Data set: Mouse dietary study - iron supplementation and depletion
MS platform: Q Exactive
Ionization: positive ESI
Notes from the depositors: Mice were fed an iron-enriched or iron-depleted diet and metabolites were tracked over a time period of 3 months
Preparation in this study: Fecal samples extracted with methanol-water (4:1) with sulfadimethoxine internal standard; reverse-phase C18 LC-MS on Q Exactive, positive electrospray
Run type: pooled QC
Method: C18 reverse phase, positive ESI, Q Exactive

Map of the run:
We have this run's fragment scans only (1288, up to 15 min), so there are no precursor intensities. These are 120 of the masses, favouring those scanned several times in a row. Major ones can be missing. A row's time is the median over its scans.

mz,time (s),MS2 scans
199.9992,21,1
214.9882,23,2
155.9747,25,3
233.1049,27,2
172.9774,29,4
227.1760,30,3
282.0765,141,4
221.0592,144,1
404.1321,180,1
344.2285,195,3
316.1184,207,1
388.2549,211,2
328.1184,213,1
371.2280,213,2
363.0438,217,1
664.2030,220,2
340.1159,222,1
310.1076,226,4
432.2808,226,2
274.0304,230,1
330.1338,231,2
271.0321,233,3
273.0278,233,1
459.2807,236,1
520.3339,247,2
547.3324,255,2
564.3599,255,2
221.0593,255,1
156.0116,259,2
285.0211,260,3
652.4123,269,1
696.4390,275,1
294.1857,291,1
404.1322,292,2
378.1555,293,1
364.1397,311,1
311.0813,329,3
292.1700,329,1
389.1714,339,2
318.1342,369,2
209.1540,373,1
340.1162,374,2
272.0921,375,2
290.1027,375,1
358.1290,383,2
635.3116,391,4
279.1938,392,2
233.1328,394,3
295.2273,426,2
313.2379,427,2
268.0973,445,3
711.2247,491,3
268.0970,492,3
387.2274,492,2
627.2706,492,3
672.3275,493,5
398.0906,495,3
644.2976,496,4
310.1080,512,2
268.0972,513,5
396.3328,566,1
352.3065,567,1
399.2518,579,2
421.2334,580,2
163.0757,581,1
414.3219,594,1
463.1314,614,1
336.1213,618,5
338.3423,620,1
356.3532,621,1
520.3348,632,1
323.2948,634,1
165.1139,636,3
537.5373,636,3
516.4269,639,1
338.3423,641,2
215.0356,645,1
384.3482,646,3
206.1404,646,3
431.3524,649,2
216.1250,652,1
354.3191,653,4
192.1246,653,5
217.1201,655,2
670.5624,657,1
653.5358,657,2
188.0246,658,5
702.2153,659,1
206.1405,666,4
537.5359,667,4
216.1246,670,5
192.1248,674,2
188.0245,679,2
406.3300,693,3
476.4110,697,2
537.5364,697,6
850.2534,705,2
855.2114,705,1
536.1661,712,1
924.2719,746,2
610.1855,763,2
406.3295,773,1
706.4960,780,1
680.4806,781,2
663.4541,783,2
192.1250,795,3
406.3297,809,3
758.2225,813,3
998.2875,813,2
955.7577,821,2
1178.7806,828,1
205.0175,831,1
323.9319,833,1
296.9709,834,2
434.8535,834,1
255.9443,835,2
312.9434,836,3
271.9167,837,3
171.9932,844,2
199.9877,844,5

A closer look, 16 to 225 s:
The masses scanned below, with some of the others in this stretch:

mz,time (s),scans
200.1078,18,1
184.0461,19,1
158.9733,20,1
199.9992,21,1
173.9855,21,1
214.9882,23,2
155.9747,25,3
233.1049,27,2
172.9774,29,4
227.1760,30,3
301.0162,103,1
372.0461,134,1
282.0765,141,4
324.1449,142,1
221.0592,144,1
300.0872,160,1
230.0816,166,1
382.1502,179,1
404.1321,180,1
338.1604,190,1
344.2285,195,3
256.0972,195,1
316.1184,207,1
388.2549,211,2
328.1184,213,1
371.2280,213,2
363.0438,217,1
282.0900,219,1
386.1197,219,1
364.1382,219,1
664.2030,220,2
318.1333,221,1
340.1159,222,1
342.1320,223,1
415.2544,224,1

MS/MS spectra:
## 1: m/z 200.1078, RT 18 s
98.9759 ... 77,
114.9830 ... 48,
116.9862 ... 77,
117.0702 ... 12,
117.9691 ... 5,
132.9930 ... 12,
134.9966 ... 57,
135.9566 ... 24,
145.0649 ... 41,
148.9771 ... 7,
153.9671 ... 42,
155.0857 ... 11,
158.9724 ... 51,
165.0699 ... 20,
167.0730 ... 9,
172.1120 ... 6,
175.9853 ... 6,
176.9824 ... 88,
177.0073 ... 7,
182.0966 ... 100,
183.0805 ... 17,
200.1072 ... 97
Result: Best ion formula, uncertain: C13H14NO+. The call may need more than this one scan. Some main peaks are unassigned, so the spectrum may be mixed.

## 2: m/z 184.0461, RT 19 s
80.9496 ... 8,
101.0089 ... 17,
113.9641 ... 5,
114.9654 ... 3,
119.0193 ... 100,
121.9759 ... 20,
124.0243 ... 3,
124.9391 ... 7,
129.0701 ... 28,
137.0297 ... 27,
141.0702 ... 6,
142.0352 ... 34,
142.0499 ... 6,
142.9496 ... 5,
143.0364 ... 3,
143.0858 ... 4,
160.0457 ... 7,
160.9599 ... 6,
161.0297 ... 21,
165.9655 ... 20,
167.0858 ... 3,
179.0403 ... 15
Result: Likely magnesium adduct ion: MgC6H10NO4+. Confidence 0.63.

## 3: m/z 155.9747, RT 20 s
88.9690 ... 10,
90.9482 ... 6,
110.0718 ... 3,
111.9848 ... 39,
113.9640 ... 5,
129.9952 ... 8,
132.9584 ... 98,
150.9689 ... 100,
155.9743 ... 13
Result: Likely inorganic or metal-containing ion. Confidence 0.80.

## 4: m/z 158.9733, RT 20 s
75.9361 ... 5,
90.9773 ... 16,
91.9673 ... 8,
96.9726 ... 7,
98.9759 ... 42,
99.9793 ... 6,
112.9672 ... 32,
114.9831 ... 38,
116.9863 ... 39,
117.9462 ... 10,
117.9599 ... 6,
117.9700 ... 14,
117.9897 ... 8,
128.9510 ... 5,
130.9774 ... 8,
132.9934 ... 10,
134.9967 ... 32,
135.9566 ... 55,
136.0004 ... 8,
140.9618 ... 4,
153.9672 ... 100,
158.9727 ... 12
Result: Likely inorganic or metal-containing ion. Confidence 0.65.

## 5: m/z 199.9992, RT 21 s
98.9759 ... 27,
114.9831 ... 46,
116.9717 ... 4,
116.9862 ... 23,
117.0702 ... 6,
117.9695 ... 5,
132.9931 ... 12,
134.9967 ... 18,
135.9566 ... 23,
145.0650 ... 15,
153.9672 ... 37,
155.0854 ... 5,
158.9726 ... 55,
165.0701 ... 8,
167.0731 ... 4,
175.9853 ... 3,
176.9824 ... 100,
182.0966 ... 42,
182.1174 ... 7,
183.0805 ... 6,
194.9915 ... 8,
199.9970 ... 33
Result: Likely inorganic or metal-containing ion. Confidence 0.80.

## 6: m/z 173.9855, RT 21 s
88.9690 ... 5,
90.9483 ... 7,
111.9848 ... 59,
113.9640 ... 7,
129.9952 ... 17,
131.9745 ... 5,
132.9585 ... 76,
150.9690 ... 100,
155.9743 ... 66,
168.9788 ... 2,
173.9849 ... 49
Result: Likely inorganic or metal-containing ion. Confidence 0.80.

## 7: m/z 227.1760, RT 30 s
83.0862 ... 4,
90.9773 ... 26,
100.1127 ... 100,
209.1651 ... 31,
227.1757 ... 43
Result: The ion is C12H23N2O2+. Confidence 1.00.
Fragment ions:
83.0862: C6H11+
100.1127: C6H14N+
209.1651: C12H21N2O+ loss of H2O
227.1757: C12H23N2O2+ (precursor)

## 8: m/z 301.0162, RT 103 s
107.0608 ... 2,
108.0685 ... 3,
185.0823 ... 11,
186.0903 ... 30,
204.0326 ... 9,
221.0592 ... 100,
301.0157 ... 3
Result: Mass differences fit SO3 to 221.0592. Candidate ion formulas, none certain: C10H10ClN4O3S+ 0.41.

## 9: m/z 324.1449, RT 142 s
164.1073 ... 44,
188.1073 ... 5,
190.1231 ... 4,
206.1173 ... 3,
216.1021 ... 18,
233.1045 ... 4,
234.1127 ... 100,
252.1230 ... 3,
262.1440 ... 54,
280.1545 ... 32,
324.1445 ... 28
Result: Best ion formula, uncertain: C16H22NO6+. Confidence 0.63.
Fragment ions:
164.1073: C10H14NO+
188.1073: C12H14NO+
190.1231: C12H16NO+
216.1021: C13H14NO2+
234.1127: C13H16NO3+ loss of C3H6O3
262.1440: C15H20NO3+ loss of CH2O3
280.1545: C15H22NO4+ loss of CO2
324.1445: C16H22NO6+ (precursor)

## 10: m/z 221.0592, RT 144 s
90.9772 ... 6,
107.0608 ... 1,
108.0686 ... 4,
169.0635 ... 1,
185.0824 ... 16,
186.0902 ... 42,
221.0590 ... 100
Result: Likely formula C10H9ClN4 ([M+H]+, ion C10H10ClN4+). Confidence 0.98.
Fragment ions:
108.0686: C6H8N2+•
185.0824: C10H9N4+ loss of HCl
186.0902: C10H10N4+•
221.0590: C10H10ClN4+ (precursor)
Possible structures for C10H9ClN4 [M+H]+ (probability):
4-N-(6-chloropyridazin-3-yl)benzene-1,4-diamine, Nc1ccc(Nc2ccc(Cl)nn2)cc1 (0.15)
4-N-(5-chloropyrimidin-2-yl)benzene-1,4-diamine, Nc1ccc(Nc2ncc(Cl)cn2)cc1 (0.04)
Nc1ccc(Nc2nccc(Cl)n2)cc1 (in silico) (0.03)
not listed (0.78)

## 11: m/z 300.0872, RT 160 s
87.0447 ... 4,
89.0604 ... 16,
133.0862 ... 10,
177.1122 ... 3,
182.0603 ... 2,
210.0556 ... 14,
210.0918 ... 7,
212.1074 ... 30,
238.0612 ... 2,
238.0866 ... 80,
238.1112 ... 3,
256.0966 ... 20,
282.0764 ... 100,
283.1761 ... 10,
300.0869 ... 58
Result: Likely formula C16H13NO5 ([M+H]+, ion C16H14NO5+). Confidence 0.89.
Fragment ions:
210.0556: C13H8NO2+ loss of C3H6O3
210.0918: C14H12NO+ loss of C2H2O4
212.1074: C14H14NO+ loss of C2O4
238.0866: C15H12NO2+ loss of CH2O3
282.0764: C16H12NO4+ loss of H2O
300.0869: C16H14NO5+ (precursor)

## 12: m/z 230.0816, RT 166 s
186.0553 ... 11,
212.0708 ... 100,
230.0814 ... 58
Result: Likely formula C13H11NO3 ([M+H]+, ion C13H12NO3+). Confidence 0.90.
Fragment ions:
186.0553: C11H8NO2+ loss of C2H4O
212.0708: C13H10NO2+ loss of H2O
230.0814: C13H12NO3+ (precursor)

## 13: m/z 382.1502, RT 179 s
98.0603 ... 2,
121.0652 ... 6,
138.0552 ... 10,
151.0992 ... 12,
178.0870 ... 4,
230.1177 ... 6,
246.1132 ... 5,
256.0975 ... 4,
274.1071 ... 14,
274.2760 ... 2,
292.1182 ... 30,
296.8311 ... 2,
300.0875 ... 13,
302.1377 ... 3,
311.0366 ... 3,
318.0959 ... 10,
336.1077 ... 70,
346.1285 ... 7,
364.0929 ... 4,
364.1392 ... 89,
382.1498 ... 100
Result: Likely formula C18H23NO8 ([M+H]+, ion C18H24NO8+). Confidence 0.84.
Fragment ions:
121.0652: C8H9O+
138.0552: C7H8NO2+
151.0992: C9H13NO+•
178.0870: C10H12NO2+
230.1177: C14H16NO2+
246.1132: C14H16NO3+
256.0975: C15H14NO3+
292.1182: C15H18NO5+ loss of C3H6O3
300.0875: C16H14NO5+
364.1392: C18H22NO7+ loss of H2O
382.1498: C18H24NO8+ (precursor)

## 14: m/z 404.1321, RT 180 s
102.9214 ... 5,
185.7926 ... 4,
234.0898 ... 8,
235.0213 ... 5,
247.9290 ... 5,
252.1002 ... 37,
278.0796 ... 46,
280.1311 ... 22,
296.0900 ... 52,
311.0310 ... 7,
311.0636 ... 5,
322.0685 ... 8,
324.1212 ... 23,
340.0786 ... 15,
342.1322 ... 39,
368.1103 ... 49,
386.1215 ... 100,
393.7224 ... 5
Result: Appears at about the same time as scan 13, and the two masses fit one molecule, C18H23NO8, as [M+H]+ there and [M+Na]+ here. The ion is then C18H23NNaO8+.
Fragment ions:
234.0898: C14H13NNaO+
235.0213: C9H8NaO6+
252.1002: C14H15NNaO2+
280.1311: C16H19NNaO2+
296.0900: C15H15NNaO4+
324.1212: C17H19NNaO4+ loss of CH4O4
342.1322: C17H21NNaO5+ loss of CH2O3
386.1215: C18H21NNaO7+ loss of H2O

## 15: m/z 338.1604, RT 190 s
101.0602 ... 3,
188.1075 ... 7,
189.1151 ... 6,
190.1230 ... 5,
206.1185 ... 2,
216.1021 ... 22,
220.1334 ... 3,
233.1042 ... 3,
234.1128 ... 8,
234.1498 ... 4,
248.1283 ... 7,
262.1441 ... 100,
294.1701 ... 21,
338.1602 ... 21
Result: Best ion formula, uncertain: C17H24NO6+. Confidence 0.85.
Fragment ions:
188.1075: C12H14NO+
190.1230: C12H16NO+
216.1021: C13H14NO2+
234.1128: C13H16NO3+
248.1283: C14H18NO3+ loss of C3H6O3
262.1441: C15H20NO3+ loss of C2H4O3
294.1701: C16H24NO4+ loss of CO2
338.1602: C17H24NO6+ (precursor)

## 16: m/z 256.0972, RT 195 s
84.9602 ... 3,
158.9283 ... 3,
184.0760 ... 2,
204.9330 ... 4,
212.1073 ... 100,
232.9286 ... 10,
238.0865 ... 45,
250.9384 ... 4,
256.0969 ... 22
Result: Likely formula C15H13NO3 ([M+H]+, ion C15H14NO3+). Confidence 0.95.
Fragment ions:
212.1073: C14H14NO+ loss of CO2
238.0865: C15H12NO2+ loss of H2O
256.0969: C15H14NO3+ (precursor)

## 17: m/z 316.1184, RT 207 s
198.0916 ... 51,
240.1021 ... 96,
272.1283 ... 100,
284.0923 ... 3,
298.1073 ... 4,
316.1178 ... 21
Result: Best ion formula, uncertain: C17H18NO5+. Confidence 0.52.
Fragment ions:
198.0916: C13H12NO+
240.1021: C15H14NO2+ loss of C2H4O3
272.1283: C16H18NO3+ loss of CO2
316.1178: C17H18NO5+ (precursor)

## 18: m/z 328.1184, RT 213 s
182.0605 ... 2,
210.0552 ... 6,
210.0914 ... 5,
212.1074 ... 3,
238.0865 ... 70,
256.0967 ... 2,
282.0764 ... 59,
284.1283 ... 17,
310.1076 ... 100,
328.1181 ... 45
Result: Likely formula C18H17NO5 ([M+H]+, ion C18H18NO5+). Confidence 0.98.
Fragment ions:
210.0552: C13H8NO2+
210.0914: C14H12NO+
238.0865: C15H12NO2+ loss of C3H6O3
282.0764: C16H12NO4+ loss of C2H6O
284.1283: C17H18NO3+ loss of CO2
310.1076: C18H16NO4+ loss of H2O
328.1181: C18H18NO5+ (precursor)

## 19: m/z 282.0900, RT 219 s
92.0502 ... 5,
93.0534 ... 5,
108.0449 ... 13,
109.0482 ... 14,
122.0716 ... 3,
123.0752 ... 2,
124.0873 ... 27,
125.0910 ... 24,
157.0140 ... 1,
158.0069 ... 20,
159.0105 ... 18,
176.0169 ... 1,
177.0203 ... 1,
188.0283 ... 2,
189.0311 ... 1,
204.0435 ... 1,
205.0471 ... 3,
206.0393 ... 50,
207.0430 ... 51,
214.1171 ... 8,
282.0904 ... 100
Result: Fragments with one fitting formula: 124.0873 C6H10N3+, 108.0449 C6H6NO+, 92.0502 C6H6N+.

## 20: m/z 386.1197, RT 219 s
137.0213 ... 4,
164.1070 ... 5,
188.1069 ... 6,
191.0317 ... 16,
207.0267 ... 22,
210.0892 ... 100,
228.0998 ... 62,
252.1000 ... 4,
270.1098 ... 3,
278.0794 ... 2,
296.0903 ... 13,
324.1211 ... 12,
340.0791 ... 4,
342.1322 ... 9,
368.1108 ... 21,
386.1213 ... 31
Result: Likely formula C18H21NO7 ([M+Na]+, ion C18H21NNaO7+). Confidence 0.70.
Fragment ions:
137.0213: C5H6NaO3+
164.1070: C10H14NO+
188.1069: C12H14NO+
191.0317: C8H8NaO4+
207.0267: C8H8NaO5+
210.0892: C12H13NNaO+
228.0998: C12H15NNaO2+
296.0903: C15H15NNaO4+ loss of C3H6O3
324.1211: C17H19NNaO4+ loss of CH2O3
342.1322: C17H21NNaO5+ loss of CO2
368.1108: C18H19NNaO6+ loss of H2O
386.1213: C18H21NNaO7+ (precursor)

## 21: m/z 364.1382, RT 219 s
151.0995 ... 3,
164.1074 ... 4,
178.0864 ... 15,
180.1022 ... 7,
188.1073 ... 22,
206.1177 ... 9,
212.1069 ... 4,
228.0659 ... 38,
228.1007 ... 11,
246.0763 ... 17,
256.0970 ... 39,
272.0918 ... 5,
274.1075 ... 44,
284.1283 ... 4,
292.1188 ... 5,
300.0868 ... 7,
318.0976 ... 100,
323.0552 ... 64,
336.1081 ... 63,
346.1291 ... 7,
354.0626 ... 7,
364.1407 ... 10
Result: Comes out with scan 20, and the two masses fit one molecule, C18H21NO7, as [M+Na]+ there and [M+H]+ here. So this ion is probably C18H22NO7+.
Fragment ions:
178.0864: C10H12NO2+
180.1022: C10H14NO2+
188.1073: C12H14NO+
206.1177: C12H16NO2+
212.1069: C14H14NO+
228.0659: C13H10NO3+
228.1007: C11H16O5+•
246.0763: C13H12NO4+
256.0970: C15H14NO3+
272.0918: C15H14NO4+ loss of C3H8O3
274.1075: C15H16NO4+ loss of C3H6O3
284.1283: C17H18NO3+ loss of CH4O4
292.1188: C15H18NO5+ loss of C3H4O2
300.0868: C16H14NO5+
318.0976: C16H16NO6+ loss of C2H6O
336.1081: C16H18NO7+ loss of C2H4
346.1291: C18H20NO6+ loss of H2O
364.1407: C18H22NO7+ (precursor)

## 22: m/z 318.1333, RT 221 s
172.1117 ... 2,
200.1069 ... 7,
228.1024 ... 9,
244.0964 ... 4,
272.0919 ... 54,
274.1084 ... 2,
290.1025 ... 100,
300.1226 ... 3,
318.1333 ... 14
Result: Likely formula C17H19NO5 ([M+H]+, ion C17H20NO5+). Confidence 0.86.
Fragment ions:
200.1069: C13H14NO+
228.1024: C14H14NO2+ loss of C3H6O3
272.0919: C15H14NO4+ loss of C2H6O
290.1025: C15H16NO5+ loss of C2H4
318.1333: C17H20NO5+ (precursor)

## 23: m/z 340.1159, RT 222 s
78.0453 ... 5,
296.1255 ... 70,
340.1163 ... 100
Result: Appears at about the same time as scan 22, and together they fit one molecule, C17H19NO5, as [M+H]+ there and [M+Na]+ here. The ion is then C17H19NNaO5+.

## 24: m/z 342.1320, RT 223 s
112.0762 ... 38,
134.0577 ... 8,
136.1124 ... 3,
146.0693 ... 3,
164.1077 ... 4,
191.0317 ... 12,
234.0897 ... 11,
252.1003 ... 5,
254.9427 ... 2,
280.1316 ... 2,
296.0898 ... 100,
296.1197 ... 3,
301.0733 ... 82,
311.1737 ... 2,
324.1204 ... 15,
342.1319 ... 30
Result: Likely formula C17H21NO5 ([M+Na]+, ion C17H21NNaO5+). This ion alone may not settle the call. Confidence 0.87.
Fragment ions:
112.0762: C6H10NO+
134.0577: C6H9NNaO+
164.1077: C10H14NO+
191.0317: C8H8NaO4+
234.0897: C14H13NNaO+
252.1003: C14H15NNaO2+ loss of C3H6O3
296.0898: C15H15NNaO4+ loss of C2H6O
342.1319: C17H21NNaO5+ (precursor)

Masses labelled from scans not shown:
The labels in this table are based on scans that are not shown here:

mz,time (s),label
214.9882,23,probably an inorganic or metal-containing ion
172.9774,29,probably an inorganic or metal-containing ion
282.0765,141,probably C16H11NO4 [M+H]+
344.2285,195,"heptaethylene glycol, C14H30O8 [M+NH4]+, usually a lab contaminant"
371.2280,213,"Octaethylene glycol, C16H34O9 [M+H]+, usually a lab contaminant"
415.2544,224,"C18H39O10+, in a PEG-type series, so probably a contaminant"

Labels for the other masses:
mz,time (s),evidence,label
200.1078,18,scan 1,tentatively C13H14NO+ (the spectrum may be mixed)
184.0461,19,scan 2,probably a magnesium adduct ion
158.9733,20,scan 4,probably an inorganic or metal-containing ion
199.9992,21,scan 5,probably an inorganic or metal-containing ion
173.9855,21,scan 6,probably an inorganic or metal-containing ion
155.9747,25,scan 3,probably an inorganic or metal-containing ion
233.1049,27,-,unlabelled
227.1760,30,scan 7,C12H23N2O2+
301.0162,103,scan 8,unlabelled
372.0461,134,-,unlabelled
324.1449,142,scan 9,tentatively C16H22NO6+
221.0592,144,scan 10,probably C10H9ClN4 [M+H]+
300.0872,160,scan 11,probably C16H13NO5 [M+H]+
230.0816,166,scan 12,probably C13H11NO3 [M+H]+
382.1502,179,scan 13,probably C18H23NO8 [M+H]+
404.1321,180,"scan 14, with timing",probably [M+Na]+ of the molecule that gives 382.1502 (C18H23NO8)
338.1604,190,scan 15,tentatively C17H24NO6+
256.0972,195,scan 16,probably C15H13NO3 [M+H]+
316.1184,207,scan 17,tentatively C17H18NO5+
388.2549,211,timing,"probably [M+NH4]+ of the molecule that gives 371.2280 (Octaethylene glycol), usually a lab contaminant"
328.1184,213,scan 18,probably C18H17NO5 [M+H]+
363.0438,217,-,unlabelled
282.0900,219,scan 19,unlabelled
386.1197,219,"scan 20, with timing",probably [M+Na]+ of the molecule that gives 364.1382 (C18H21NO7)
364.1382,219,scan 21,probably C18H21NO7 [M+H]+
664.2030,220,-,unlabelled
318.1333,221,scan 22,probably C17H19NO5 [M+H]+
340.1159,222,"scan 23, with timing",probably [M+Na]+ of the molecule that gives 318.1333 (C17H19NO5)
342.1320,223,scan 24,probably C17H21NO5 [M+Na]+

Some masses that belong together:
- At 179 s, 2 masses probably come from one molecule, C18H23NO8: 382.1502 [M+H]+ and 404.1321 [M+Na]+.
- At 213 s, 2 masses probably come from one molecule, Octaethylene glycol (C16H34O9), usually a lab contaminant: 371.2280 [M+H]+ and 388.2549 [M+NH4]+.
- At 219 s, 2 masses probably come from one molecule, C18H21NO7: 364.1382 [M+H]+ and 386.1197 [M+Na]+.
- At 221 s, 2 masses probably come from one molecule, C17H19NO5: 318.1333 [M+H]+ and 340.1159 [M+Na]+.